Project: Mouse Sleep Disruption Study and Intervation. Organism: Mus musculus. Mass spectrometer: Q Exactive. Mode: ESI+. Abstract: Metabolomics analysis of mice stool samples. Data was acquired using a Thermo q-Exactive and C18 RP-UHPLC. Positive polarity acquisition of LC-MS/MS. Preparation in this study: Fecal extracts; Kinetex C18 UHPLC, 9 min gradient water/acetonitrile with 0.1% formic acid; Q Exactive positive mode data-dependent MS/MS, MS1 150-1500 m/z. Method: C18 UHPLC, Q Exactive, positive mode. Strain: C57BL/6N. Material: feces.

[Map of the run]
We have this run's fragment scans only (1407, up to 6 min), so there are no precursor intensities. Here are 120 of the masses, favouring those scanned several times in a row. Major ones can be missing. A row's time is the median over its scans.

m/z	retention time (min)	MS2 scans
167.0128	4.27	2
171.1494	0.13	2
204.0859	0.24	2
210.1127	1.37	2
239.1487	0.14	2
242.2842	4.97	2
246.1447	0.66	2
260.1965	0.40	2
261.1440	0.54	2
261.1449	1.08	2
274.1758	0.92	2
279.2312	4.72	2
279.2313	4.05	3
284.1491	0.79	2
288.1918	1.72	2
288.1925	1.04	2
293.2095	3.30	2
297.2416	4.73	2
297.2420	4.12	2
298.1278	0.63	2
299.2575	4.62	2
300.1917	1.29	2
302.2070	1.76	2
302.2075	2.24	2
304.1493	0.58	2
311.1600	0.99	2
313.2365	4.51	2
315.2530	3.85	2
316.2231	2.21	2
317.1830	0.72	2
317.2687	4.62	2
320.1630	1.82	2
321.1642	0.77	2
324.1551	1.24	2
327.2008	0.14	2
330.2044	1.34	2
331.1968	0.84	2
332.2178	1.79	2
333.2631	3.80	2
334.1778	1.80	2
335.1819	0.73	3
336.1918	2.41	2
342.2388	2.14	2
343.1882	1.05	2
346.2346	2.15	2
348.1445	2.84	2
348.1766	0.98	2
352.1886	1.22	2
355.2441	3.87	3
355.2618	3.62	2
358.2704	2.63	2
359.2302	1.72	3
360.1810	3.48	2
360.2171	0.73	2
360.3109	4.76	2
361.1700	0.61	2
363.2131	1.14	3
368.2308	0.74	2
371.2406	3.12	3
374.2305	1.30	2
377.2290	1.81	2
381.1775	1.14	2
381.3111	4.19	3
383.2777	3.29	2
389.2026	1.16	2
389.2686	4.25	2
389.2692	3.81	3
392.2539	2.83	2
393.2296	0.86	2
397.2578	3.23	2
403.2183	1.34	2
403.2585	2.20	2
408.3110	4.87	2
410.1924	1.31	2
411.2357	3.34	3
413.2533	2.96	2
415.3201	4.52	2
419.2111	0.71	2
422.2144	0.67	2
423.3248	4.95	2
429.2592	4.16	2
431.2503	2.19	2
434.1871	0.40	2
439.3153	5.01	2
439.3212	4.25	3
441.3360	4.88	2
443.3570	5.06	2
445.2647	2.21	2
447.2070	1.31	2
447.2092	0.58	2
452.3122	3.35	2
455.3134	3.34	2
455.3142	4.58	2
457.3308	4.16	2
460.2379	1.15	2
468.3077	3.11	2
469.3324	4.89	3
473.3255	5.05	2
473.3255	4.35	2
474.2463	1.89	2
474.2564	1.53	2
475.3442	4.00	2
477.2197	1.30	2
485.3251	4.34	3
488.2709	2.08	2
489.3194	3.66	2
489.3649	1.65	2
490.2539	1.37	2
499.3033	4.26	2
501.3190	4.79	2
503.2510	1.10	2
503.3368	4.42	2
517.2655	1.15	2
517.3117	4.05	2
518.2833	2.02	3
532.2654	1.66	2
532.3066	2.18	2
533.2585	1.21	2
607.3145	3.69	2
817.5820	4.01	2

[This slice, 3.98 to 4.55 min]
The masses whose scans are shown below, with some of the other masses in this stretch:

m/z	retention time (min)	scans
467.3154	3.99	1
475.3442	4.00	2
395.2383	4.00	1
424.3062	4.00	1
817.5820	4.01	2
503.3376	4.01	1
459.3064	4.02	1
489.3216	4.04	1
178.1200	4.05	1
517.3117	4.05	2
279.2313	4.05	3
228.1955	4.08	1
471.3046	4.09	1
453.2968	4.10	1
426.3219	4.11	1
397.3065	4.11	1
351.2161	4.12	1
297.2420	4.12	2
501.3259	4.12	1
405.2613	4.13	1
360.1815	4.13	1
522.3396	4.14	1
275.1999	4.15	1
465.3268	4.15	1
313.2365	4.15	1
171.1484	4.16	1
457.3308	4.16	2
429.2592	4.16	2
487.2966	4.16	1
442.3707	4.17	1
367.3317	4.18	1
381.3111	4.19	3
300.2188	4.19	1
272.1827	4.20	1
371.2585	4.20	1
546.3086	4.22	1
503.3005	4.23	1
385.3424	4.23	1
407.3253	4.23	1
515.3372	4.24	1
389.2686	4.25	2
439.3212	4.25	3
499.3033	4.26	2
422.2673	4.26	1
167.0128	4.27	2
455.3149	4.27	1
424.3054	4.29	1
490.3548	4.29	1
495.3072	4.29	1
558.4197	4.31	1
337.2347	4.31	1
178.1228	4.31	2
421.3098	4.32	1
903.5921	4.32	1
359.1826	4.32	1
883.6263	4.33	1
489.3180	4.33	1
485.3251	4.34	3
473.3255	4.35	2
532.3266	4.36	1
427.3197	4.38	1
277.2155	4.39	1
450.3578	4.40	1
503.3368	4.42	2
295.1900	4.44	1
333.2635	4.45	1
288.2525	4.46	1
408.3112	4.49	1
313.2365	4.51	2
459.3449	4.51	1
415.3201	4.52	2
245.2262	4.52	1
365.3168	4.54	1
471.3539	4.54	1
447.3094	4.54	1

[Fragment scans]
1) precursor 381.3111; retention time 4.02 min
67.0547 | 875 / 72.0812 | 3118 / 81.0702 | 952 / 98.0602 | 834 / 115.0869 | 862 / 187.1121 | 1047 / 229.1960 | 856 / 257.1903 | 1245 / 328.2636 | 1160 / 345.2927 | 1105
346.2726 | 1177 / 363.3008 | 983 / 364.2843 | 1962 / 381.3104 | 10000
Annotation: Ion formula probably C22H41N2O3+.
Assigned peaks: 67.0547 C5H7+; 72.0812 C4H10N+; 81.0702 C6H9+; 98.0602 C5H8NO+; 115.0869 C5H11N2O+; 187.1121 C13H15O+; 328.2636 C22H34NO+; 346.2726 C22H36NO2+; 363.3008 C22H39N2O2+; 364.2843 C22H38NO3+; 381.3104 C22H41N2O3+ (precursor)
Chance of each structure for C22H40N2O3 [M+H]+: CCCCCC(O)C=CC1CCC(O)C1CC=CCC(=O)NCCCCN (in silico) (10%); none of these (90%)

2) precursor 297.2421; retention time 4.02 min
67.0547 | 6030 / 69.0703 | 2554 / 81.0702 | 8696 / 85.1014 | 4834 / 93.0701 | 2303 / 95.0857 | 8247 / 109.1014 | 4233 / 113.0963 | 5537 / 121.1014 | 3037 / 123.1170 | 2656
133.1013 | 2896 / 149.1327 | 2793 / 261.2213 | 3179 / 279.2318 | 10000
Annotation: Ion formula C18H33O3+; adduct and structure open.
Assigned peaks: 67.0547 C5H7+; 69.0703 C5H9+; 81.0702 C6H9+; 85.1014 C6H13+; 93.0701 C7H9+; 95.0857 C7H11+; 109.1014 C8H13+; 113.0963 C7H13O+; 121.1014 C9H13+; 123.1170 C9H15+; 133.1013 C10H13+; 149.1327 C11H17+; 261.2213 C18H29O+; 279.2318 C18H31O2+

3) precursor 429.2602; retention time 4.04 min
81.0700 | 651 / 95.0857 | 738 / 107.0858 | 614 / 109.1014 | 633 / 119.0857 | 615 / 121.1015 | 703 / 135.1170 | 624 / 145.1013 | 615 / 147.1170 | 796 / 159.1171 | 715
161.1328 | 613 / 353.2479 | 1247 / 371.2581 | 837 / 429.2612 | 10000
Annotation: Tentatively CC(CCC(=O)O)C1CCC2C3C(=O)C(O)C4CC(O)CCC4(C)C3CCC12C or a related isomer (C24H38O5, [M+Na]+). Likely class: Steroids and steroid derivatives.
Assigned peaks: 81.0700 C6H9+; 95.0857 C7H11+; 107.0858 C8H11+; 109.1014 C8H13+; 119.0857 C9H11+; 121.1015 C9H13+; 135.1170 C10H15+; 145.1013 C11H13+; 147.1170 C11H15+; 159.1171 C12H15+; 161.1328 C12H17+; 353.2479 C24H33O2+; 429.2612 C24H38NaO5+ (precursor)

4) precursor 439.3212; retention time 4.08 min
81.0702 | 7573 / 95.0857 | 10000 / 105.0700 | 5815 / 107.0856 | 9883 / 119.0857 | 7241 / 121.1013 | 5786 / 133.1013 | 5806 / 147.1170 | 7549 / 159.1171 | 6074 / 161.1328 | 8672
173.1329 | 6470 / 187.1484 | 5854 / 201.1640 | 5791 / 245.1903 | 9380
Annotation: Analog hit: 3-Hydroxy-11-ursen-28,13-olide | CC1CCC23CCC4(C)C5(C)CCC6C(C)(C)C(O)CCC6(C)C5C=CC4(OC2=O)C3C1C | [M+H-H2O]+ | delta +1.9793 | +O -CH2. That gives C29H43O3+. The formula is firmer than the structure.
Assigned peaks: 81.0702 C6H9+; 95.0857 C7H11+; 105.0700 C8H9+; 107.0856 C8H11+; 119.0857 C9H11+; 121.1013 C9H13+; 133.1013 C10H13+; 147.1170 C11H15+; 159.1171 C12H15+; 161.1328 C12H17+; 173.1329 C13H17+; 187.1484 C14H19+; 201.1640 C15H21+; 245.1903 C17H25O+

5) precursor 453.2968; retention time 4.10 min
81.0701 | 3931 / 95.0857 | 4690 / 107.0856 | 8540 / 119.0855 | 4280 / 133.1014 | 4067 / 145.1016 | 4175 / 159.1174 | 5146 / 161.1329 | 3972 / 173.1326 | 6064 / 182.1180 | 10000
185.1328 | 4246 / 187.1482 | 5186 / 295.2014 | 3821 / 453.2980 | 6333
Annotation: Ranked ion formulas (unconfirmed): C24H41N2O6+ 0.57. The first would be C24H40N2O6 as [M+H]+. Under C24H41N2O6+: fragments: 295.2014 C16H27N2O3+, 187.1482 C14H19+, 185.1328 C14H17+, 182.1180 C10H16NO2+, 173.1326 C13H17+, 161.1329 C12H17+, 159.1174 C12H15+, 145.1016 C11H13+, 133.1014 C10H13+, 119.0855 C9H11+, 107.0856 C8H11+, 95.0857 C7H11+, 81.0701 C6H9+.

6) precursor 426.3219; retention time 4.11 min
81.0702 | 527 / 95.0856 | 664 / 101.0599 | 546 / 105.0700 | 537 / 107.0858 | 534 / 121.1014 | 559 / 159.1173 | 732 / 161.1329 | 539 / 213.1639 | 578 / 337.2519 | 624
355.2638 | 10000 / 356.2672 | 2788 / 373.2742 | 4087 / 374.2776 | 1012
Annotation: C24H40O5, seen as [M+NH4]+. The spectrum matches cholic acid, CC(CCC(=O)O)C1CCC2C3C(O)CC4CC(O)CCC4(C)C3CC(O)C12C (MSI level 2).
Assigned peaks: 81.0702 C6H9+; 95.0856 C7H11+; 101.0599 C5H9O2+ (*C(C)CCC(=O)O); 105.0700 C8H9+; 107.0858 C8H11+; 121.1014 C9H13+; 159.1173 C12H15+; 161.1329 C12H17+; 213.1639 C16H21+; 337.2519 C24H33O+; 355.2638 C24H35O2+; 373.2742 C24H37O3+

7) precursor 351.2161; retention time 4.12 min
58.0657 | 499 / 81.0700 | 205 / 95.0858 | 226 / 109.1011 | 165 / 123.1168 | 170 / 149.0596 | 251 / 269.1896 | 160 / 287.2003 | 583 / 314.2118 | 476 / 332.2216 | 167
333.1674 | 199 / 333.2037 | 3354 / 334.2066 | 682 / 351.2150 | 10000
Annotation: Ion formula C20H31O5+; adduct and structure open.

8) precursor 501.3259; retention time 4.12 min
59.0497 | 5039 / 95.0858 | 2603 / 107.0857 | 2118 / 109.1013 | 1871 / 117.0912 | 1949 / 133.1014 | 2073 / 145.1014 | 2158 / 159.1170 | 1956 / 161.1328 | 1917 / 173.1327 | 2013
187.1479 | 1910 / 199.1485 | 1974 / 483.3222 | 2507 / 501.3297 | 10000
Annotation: Low-mass fragments fit 173.1327 C13H17+, 161.1328 C12H17+, 159.1170 C12H15+, 145.1014 C11H13+, 133.1014 C10H13+, 109.1013 C8H13+, 107.0857 C8H11+, 95.0858 C7H11+, 59.0497 C3H7O+.

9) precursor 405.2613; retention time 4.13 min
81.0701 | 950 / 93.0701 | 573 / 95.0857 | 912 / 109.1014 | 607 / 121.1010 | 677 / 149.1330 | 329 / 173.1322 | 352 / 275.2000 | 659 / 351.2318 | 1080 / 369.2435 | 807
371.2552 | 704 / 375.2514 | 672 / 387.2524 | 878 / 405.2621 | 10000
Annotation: C24H37O5+; most likely C24H36O5 as [M+H]+. No structure assigned. Likely class: Steroids and steroid derivatives. This scan alone may not settle the call.
Assigned peaks: 81.0701 C6H9+; 93.0701 C7H9+; 95.0857 C7H11+; 109.1014 C8H13+; 121.1010 C9H13+; 149.1330 C11H17+; 173.1322 C13H17+; 275.2000 C18H27O2+; 351.2318 C24H31O2+; 369.2435 C24H33O3+; 375.2514 C23H35O4+; 387.2524 C24H35O4+; 405.2621 C24H37O5+ (precursor)
Chance of each structure for C24H36O5 [M+H]+: 6,7-diketolithocholic acid, CC(CCC(=O)O)C1CCC2C3C(=O)C(=O)C4CC(O)CCC4(C)C3CCC12C (4%); CC(CCC(=O)O)C1CCC2C3CCC4CC(O)C(=O)C(=O)C4(C)C3CCC12C (3%); 2beta,3beta-Dihydroxy-6-oxo-5alpha-chol-7-en-24-oic acid, CC(CCC(=O)O)C1CCC2C3=CC(=O)C4CC(O)C(O)CC4(C)C3CCC21C (3%); none of these (90%)

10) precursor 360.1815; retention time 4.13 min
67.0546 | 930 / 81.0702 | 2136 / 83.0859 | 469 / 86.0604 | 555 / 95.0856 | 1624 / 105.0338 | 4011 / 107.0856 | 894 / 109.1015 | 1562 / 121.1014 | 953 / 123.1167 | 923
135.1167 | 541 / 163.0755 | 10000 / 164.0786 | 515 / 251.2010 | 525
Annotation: C20H26NO5+; most likely C20H22O5 as [M+NH4]+. No structure assigned.
Assigned peaks: 67.0546 C5H7+; 81.0702 C6H9+; 83.0859 C6H11+; 95.0856 C7H11+; 105.0338 C7H5O+; 107.0856 C8H11+; 109.1015 C8H13+; 121.1014 C9H13+; 123.1167 C9H15+; 135.1167 C10H15+; 163.0755 C10H11O2+

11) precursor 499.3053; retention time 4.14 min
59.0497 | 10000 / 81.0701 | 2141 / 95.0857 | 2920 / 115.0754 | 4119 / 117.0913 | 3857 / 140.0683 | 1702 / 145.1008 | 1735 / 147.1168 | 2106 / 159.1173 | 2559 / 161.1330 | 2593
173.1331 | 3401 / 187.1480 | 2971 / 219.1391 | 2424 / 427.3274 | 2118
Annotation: Ion formula C30H43O6+; adduct and structure open. This scan alone may not settle the call.
Assigned peaks: 59.0497 C3H7O+; 81.0701 C6H9+; 95.0857 C7H11+; 115.0754 C6H11O2+; 117.0913 C6H13O2+; 145.1008 C11H13+; 147.1168 C11H15+; 159.1173 C12H15+; 161.1330 C12H17+; 173.1331 C13H17+; 187.1480 C14H19+; 219.1391 C14H19O2+

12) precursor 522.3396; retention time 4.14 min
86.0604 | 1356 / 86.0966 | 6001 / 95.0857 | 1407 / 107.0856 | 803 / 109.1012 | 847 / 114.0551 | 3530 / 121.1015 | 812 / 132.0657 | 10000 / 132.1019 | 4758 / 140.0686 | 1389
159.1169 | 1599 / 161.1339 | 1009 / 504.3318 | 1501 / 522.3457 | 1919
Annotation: Mass differences fit H2O to 504.3318. Ranked ion formulas (unconfirmed): C29H48NO7+ 0.62. Under C29H48NO7+: assigned product ions: 504.3318 C29H46NO6+, 159.1169 C12H15+, 132.1019 C6H14NO2+, 132.0657 C5H10NO3+, 121.1015 C9H13+, 114.0551 C5H8NO2+, 109.1012 C8H13+, 107.0856 C8H11+, 95.0857 C7H11+, 86.0966 C5H12N+, 86.0604 C4H8NO+. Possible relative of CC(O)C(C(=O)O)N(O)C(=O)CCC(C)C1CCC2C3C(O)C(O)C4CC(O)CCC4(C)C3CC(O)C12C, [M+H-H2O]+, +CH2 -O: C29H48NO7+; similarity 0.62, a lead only.

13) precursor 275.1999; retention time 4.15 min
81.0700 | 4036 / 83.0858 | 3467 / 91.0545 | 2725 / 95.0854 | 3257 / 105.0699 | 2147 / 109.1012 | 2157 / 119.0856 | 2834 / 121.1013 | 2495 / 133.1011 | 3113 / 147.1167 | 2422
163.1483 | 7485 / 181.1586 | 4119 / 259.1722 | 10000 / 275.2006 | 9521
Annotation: Ion formula C18H27O2+; adduct and structure open. May be an in-source fragment.
Assigned peaks: 81.0700 C6H9+; 83.0858 C6H11+; 91.0545 C7H7+; 95.0854 C7H11+; 105.0699 C8H9+; 109.1012 C8H13+; 119.0856 C9H11+; 121.1013 C9H13+; 133.1011 C10H13+; 147.1167 C11H15+; 163.1483 C12H19+; 181.1586 C12H21O+; 275.2006 C18H27O2+ (precursor)

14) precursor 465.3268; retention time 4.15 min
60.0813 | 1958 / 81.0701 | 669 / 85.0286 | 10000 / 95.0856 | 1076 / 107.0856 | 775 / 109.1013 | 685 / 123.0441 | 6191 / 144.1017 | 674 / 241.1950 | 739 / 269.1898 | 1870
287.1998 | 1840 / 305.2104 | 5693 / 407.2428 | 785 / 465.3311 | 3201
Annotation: Low-mass fragments fit 109.1013 C8H13+, 107.0856 C8H11+, 95.0856 C7H11+, 85.0286 C4H5O2+, 81.0701 C6H9+, 60.0813 C3H10N+. Commonly read as 85.0286 (the acylcarnitine marker), though other structures fit.

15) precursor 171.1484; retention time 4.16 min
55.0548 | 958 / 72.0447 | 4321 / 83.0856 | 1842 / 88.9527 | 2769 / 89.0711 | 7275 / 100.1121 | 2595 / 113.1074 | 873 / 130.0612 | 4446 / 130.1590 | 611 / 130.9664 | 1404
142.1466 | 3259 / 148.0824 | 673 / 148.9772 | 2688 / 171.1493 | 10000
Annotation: C9H19N2O+; most likely C9H18N2O as [M+H]+. No structure assigned.
Assigned peaks: 55.0548 C4H7+; 72.0447 C3H6NO+; 83.0856 C6H11+; 89.0711 C3H9N2O+; 100.1121 C6H14N+; 113.1074 C6H13N2+; 171.1493 C9H19N2O+ (precursor)

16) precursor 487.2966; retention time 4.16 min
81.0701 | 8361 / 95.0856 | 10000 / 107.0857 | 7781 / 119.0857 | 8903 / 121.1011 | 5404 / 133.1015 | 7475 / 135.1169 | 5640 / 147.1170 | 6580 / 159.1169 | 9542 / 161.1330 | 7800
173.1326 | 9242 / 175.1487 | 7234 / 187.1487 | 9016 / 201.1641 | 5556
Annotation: Low-mass fragments fit 173.1326 C13H17+, 161.1330 C12H17+, 159.1169 C12H15+, 147.1170 C11H15+, 135.1169 C10H15+, 133.1015 C10H13+, 121.1011 C9H13+, 119.0857 C9H11+, 107.0857 C8H11+, 95.0856 C7H11+, 81.0701 C6H9+.

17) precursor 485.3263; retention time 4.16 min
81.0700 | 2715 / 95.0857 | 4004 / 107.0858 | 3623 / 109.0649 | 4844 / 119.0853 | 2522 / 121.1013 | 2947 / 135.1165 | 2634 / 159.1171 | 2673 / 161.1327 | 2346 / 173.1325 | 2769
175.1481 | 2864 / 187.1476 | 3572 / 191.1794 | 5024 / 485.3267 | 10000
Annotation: Low-mass fragments fit 173.1325 C13H17+, 161.1327 C12H17+, 159.1171 C12H15+, 135.1165 C10H15+, 121.1013 C9H13+, 119.0853 C9H11+, 107.0858 C8H11+, 95.0857 C7H11+, 81.0700 C6H9+.

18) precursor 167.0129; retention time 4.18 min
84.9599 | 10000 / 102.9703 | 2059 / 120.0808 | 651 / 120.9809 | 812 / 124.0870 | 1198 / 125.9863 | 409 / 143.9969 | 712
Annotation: Probably not a sample metabolite as such: calcium adduct ion, CaC5H7N2O2+.

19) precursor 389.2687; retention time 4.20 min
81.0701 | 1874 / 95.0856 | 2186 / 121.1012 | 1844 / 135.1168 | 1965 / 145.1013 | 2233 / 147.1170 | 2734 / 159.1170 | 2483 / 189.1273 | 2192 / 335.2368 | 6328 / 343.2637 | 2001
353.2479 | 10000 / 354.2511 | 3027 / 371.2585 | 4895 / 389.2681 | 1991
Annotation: Ion formula C24H37O4+; adduct and structure open. Likely class: Steroids and steroid derivatives.
Assigned peaks: 81.0701 C6H9+; 95.0856 C7H11+; 121.1012 C9H13+; 135.1168 C10H15+; 145.1013 C11H13+; 147.1170 C11H15+; 159.1170 C12H15+; 189.1273 C13H17O+; 335.2368 C24H31O+; 343.2637 C23H35O2+; 353.2479 C24H33O2+; 371.2585 C24H35O3+; 389.2681 C24H37O4+ (precursor)

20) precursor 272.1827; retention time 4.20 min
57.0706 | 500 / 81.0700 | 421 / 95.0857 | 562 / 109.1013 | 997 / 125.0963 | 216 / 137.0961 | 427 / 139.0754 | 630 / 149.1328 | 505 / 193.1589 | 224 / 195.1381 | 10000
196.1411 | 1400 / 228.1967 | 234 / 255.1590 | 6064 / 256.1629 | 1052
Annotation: Not annotated.

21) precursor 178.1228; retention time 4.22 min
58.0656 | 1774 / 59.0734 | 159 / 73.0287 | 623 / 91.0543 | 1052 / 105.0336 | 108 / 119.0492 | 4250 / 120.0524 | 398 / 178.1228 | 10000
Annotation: Ion formula C11H16NO+; adduct and structure open. Likely class: Benzene and substituted derivatives.
Assigned peaks: 58.0656 C3H8N+; 91.0543 C7H7+; 119.0492 C8H7O+; 178.1228 C11H16NO+ (precursor)
Chance of each structure for C11H16NO [M]+: (3-formylphenyl)methyl-trimethylazanium, C[N+](C)(C)Cc1cccc(C=O)c1 (34%); (2-formylphenyl)methyl-trimethylazanium, C[N+](C)(C)Cc1ccccc1C=O (27%); trimethyl(phenacyl)azanium, C[N+](C)(C)CC(=O)c1ccccc1 (16%); (4-formylphenyl)methyl-trimethylazanium, C[N+](C)(C)Cc1ccc(C=O)cc1 (4%); none of these (19%)

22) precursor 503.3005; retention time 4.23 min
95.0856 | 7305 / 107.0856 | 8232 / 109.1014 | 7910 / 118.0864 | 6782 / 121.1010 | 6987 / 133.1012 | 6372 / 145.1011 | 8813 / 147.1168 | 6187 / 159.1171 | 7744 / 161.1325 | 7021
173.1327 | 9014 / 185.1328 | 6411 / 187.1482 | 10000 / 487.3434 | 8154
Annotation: Ion formula C29H43O7+; adduct and structure open.
Assigned peaks: 95.0856 C7H11+; 107.0856 C8H11+; 109.1014 C8H13+; 121.1010 C9H13+; 133.1012 C10H13+; 145.1011 C11H13+; 147.1168 C11H15+; 159.1171 C12H15+; 161.1325 C12H17+; 173.1327 C13H17+; 185.1328 C14H17+; 187.1482 C14H19+

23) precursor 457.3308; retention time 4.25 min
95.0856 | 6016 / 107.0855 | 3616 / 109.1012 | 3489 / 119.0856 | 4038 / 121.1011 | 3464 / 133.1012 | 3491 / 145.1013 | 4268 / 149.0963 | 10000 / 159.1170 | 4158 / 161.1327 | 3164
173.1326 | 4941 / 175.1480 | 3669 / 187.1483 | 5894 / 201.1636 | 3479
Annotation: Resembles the [M+H-H2O]+ spectrum of Asiatic Acid (CC1CCC2(C(=O)O)CCC3(C)C(=CCC4C5(C)CC(O)C(O)C(C)(CO)C5CCC43C)C2C1C, m/z 471.3469); the precursor differs by -CH2. Ion formula C29H45O4+. The link is tentative.
Assigned peaks: 95.0856 C7H11+; 107.0855 C8H11+; 109.1012 C8H13+; 119.0856 C9H11+; 121.1011 C9H13+; 133.1012 C10H13+; 145.1013 C11H13+; 159.1170 C12H15+; 161.1327 C12H17+; 173.1326 C13H17+; 175.1480 C13H19+; 187.1483 C14H19+; 201.1636 C15H21+

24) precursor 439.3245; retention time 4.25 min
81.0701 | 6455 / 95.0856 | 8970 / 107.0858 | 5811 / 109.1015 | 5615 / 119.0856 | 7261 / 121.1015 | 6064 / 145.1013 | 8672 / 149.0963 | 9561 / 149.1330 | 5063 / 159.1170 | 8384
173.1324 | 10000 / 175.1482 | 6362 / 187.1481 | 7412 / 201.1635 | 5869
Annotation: Low-mass fragments fit 173.1324 C13H17+, 159.1170 C12H15+, 149.1330 C11H17+, 145.1013 C11H13+, 121.1015 C9H13+, 119.0856 C9H11+, 109.1015 C8H13+, 107.0858 C8H11+, 95.0856 C7H11+, 81.0701 C6H9+.

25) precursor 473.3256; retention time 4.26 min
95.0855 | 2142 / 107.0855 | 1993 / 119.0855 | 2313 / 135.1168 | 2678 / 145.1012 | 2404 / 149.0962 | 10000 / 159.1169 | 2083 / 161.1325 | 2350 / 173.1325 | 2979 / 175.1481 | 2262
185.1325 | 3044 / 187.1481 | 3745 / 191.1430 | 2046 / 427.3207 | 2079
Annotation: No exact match. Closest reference: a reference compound, C=C(C)C1CCC2(C(=O)O)CCC3(C)C(CCC4C5(C)CCC(=O)C(C)(C)C5C(O)CC43C)C12 ([M+H]+ 471.3469), shifted by +1.9793 (+O -CH2). That gives C29H44O5 ([M+H]+). The link is tentative.
Assigned peaks: 95.0855 C7H11+; 107.0855 C8H11+; 119.0855 C9H11+; 135.1168 C10H15+; 145.1012 C11H13+; 149.0962 C10H13O+; 159.1169 C12H15+; 161.1325 C12H17+; 173.1325 C13H17+; 175.1481 C13H19+; 185.1325 C14H17+; 187.1481 C14H19+; 191.1430 C13H19O+

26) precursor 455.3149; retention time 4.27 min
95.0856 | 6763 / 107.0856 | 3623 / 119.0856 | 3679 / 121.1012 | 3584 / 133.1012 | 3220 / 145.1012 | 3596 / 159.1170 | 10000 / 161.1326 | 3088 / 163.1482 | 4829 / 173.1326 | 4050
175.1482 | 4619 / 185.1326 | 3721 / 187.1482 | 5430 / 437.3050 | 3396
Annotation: Appears at about the same time as scan 25, and together they fit one molecule, C29H44O5, as [M+H]+ there and [M+H-H2O]+ here. So this ion is probably C29H43O4+.
Assigned peaks: 95.0856 C7H11+; 107.0856 C8H11+; 119.0856 C9H11+; 121.1012 C9H13+; 133.1012 C10H13+; 145.1012 C11H13+; 159.1170 C12H15+; 161.1326 C12H17+; 163.1482 C12H19+; 173.1326 C13H17+; 175.1482 C13H19+; 185.1326 C14H17+; 187.1482 C14H19+; 437.3050 C29H41O3+

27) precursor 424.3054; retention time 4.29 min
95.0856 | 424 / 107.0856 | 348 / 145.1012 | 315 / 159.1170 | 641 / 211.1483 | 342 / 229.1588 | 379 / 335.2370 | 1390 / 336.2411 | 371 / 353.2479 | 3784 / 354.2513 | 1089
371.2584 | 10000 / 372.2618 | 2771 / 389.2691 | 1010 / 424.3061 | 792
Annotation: [M+NH4]+ of C24H38O5; probably 3-Dehydrocholic acid, CC(CCC(=O)O)C1CCC2C3C(O)CC4CC(=O)CCC4(C)C3CC(O)C12C or a near isomer.
Assigned peaks: 95.0856 C7H11+; 159.1170 C12H15+; 335.2370 C24H31O+; 353.2479 C24H33O2+; 371.2584 C24H35O3+; 389.2691 C24H37O4+; 424.3061 C24H42NO5+ (precursor)
Chance of each structure for C24H38O5 [M+NH4]+: 3-Dehydrocholic acid, CC(CCC(=O)O)C1CCC2C3C(O)CC4CC(=O)CCC4(C)C3CC(O)C12C (39%); none of these (61%)

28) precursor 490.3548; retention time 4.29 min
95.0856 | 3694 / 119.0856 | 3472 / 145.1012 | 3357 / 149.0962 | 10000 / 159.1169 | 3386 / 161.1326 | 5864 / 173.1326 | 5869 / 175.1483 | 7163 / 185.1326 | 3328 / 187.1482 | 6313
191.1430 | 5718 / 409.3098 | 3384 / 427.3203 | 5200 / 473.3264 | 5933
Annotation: C29H48NO5+; most likely C29H44O5 as [M+NH4]+. No structure assigned.
Assigned peaks: 95.0856 C7H11+; 119.0856 C9H11+; 145.1012 C11H13+; 149.0962 C10H13O+; 159.1169 C12H15+; 161.1326 C12H17+; 173.1326 C13H17+; 175.1483 C13H19+; 185.1326 C14H17+; 187.1482 C14H19+; 191.1430 C13H19O+; 409.3098 C28H41O2+; 427.3203 C28H43O3+; 473.3264 C29H45O5+

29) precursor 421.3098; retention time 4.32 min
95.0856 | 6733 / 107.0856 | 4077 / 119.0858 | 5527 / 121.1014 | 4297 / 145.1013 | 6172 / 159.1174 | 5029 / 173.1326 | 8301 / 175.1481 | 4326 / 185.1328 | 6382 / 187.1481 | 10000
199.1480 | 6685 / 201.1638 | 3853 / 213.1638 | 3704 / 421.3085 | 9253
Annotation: Ion formula C29H41O2+; adduct and structure open.
Assigned peaks: 95.0856 C7H11+; 107.0856 C8H11+; 119.0858 C9H11+; 121.1014 C9H13+; 145.1013 C11H13+; 159.1174 C12H15+; 173.1326 C13H17+; 175.1481 C13H19+; 185.1328 C14H17+; 187.1481 C14H19+; 199.1480 C15H19+; 201.1638 C15H21+; 213.1638 C16H21+; 421.3085 C29H41O2+ (precursor)

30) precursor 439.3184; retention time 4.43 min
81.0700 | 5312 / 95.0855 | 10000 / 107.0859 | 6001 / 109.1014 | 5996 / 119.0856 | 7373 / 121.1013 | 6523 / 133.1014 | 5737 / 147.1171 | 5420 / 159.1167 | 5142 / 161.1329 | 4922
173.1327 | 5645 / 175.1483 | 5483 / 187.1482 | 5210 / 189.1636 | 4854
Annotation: Low-mass fragments fit 173.1327 C13H17+, 161.1329 C12H17+, 159.1167 C12H15+, 147.1171 C11H15+, 133.1014 C10H13+, 121.1013 C9H13+, 119.0856 C9H11+, 109.1014 C8H13+, 107.0859 C8H11+, 95.0855 C7H11+, 81.0700 C6H9+. Ranked ion formulas (unconfirmed): C24H43N2O5+ 0.17.

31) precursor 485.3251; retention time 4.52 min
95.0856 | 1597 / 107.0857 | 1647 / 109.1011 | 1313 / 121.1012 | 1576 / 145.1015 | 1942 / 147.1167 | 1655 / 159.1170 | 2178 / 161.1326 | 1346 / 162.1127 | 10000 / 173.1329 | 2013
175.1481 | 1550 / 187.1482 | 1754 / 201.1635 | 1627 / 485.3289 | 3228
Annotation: C30H45O5+; most likely C30H44O5 as [M+H]+. No structure assigned.
Assigned peaks: 95.0856 C7H11+; 107.0857 C8H11+; 109.1011 C8H13+; 121.1012 C9H13+; 145.1015 C11H13+; 147.1167 C11H15+; 159.1170 C12H15+; 161.1326 C12H17+; 173.1329 C13H17+; 175.1481 C13H19+; 187.1482 C14H19+; 201.1635 C15H21+; 485.3289 C30H45O5+ (precursor)

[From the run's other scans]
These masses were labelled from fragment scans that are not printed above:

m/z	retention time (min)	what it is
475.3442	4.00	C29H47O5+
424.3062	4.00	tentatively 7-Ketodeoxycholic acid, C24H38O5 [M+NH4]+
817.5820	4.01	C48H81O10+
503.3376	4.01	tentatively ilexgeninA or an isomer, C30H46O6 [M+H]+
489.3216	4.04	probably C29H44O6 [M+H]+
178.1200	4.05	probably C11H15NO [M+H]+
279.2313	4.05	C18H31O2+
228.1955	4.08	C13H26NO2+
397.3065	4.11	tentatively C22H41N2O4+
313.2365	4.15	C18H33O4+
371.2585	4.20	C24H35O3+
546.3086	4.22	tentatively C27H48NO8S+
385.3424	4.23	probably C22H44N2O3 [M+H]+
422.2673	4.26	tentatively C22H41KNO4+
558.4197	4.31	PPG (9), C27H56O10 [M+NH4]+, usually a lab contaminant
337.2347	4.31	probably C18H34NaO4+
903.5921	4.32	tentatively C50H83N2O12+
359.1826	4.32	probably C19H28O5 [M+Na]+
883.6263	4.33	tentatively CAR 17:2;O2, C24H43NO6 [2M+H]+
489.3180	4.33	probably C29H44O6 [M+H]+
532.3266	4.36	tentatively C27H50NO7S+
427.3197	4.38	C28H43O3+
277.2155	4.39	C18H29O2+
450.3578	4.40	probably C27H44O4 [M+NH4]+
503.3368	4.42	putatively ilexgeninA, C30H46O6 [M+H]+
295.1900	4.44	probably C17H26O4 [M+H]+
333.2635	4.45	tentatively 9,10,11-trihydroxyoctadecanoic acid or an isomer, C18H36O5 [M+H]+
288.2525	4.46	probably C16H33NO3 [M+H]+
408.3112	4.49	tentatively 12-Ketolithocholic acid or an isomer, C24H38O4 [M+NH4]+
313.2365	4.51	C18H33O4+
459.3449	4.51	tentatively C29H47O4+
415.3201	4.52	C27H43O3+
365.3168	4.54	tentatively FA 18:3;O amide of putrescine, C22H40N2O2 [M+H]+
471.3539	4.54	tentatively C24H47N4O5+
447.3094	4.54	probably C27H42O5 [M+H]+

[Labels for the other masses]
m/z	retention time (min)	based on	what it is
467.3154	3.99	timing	probably [M+H-2H2O]+ of the molecule that gives 503.3376 (tentatively ilexgeninA or an isomer)
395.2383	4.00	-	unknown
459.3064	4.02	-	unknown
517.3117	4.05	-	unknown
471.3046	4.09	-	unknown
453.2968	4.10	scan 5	unknown
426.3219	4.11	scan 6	putatively cholic acid, C24H40O5 [M+NH4]+
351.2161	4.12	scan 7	probably C20H31O5+
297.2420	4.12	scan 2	C18H33O3+
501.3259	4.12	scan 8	unknown
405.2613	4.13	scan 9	probably C24H36O5 [M+H]+
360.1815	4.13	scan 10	probably C20H22O5 [M+NH4]+
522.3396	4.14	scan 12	unknown
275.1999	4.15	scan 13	C18H27O2+
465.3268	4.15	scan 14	unknown
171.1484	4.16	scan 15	probably C9H18N2O [M+H]+
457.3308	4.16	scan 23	C29H45O4+
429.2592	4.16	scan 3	tentatively CC(CCC(=O)O)C1CCC2C3C(=O)C(O)C4CC(O)CCC4(C)C3CCC12C or an isomer, C24H38O5 [M+Na]+
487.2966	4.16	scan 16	unknown
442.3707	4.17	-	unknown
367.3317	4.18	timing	probably [M+H-H2O]+ of the molecule that gives 385.3424 (C22H44N2O3)
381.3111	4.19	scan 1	tentatively C22H41N2O3+
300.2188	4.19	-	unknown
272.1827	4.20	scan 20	unknown
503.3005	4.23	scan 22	C29H43O7+
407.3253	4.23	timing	probably [M+Na]+ of the molecule that gives 385.3424 (C22H44N2O3)
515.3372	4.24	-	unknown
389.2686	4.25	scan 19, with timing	probably [M+H-H2O]+ of the molecule that gives 424.3054 (likely 3-Dehydrocholic acid or an isomer)
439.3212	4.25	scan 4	C29H43O3+
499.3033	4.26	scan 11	probably C30H43O6+
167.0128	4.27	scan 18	probably a calcium adduct ion
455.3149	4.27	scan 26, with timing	probably [M+H-H2O]+ of the molecule that gives 473.3255 (C29H44O5)
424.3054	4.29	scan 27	likely 3-Dehydrocholic acid or an isomer, C24H38O5 [M+NH4]+
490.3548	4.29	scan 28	probably C29H44O5 [M+NH4]+
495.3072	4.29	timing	probably [M+Na]+ of the molecule that gives 473.3255 (C29H44O5)
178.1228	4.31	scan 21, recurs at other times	C11H16NO+ (perhaps background, or a peak's tail)
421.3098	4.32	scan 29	C29H41O2+
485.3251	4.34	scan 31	probably C30H44O5 [M+H]+
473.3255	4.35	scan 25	probably C29H44O5 [M+H]+
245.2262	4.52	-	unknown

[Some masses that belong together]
- At 4.01 min, 2 masses probably come from one molecule, tentatively ilexgeninA or an isomer (C30H46O6): 503.3376 [M+H]+ and 467.3154 [M+H-2H2O]+.
- At 4.23 min, 3 masses probably come from one molecule, C22H44N2O3: 385.3424 [M+H]+, 407.3253 [M+Na]+ and 367.3317 [M+H-H2O]+.
- At 4.29 min, 2 masses probably come from one molecule, likely 3-Dehydrocholic acid or an isomer (C24H38O5): 424.3054 [M+NH4]+ and 389.2686 [M+H-H2O]+.
- At 4.35 min, 3 masses probably come from one molecule, C29H44O5: 473.3255 [M+H]+, 495.3072 [M+Na]+ and 455.3149 [M+H-H2O]+.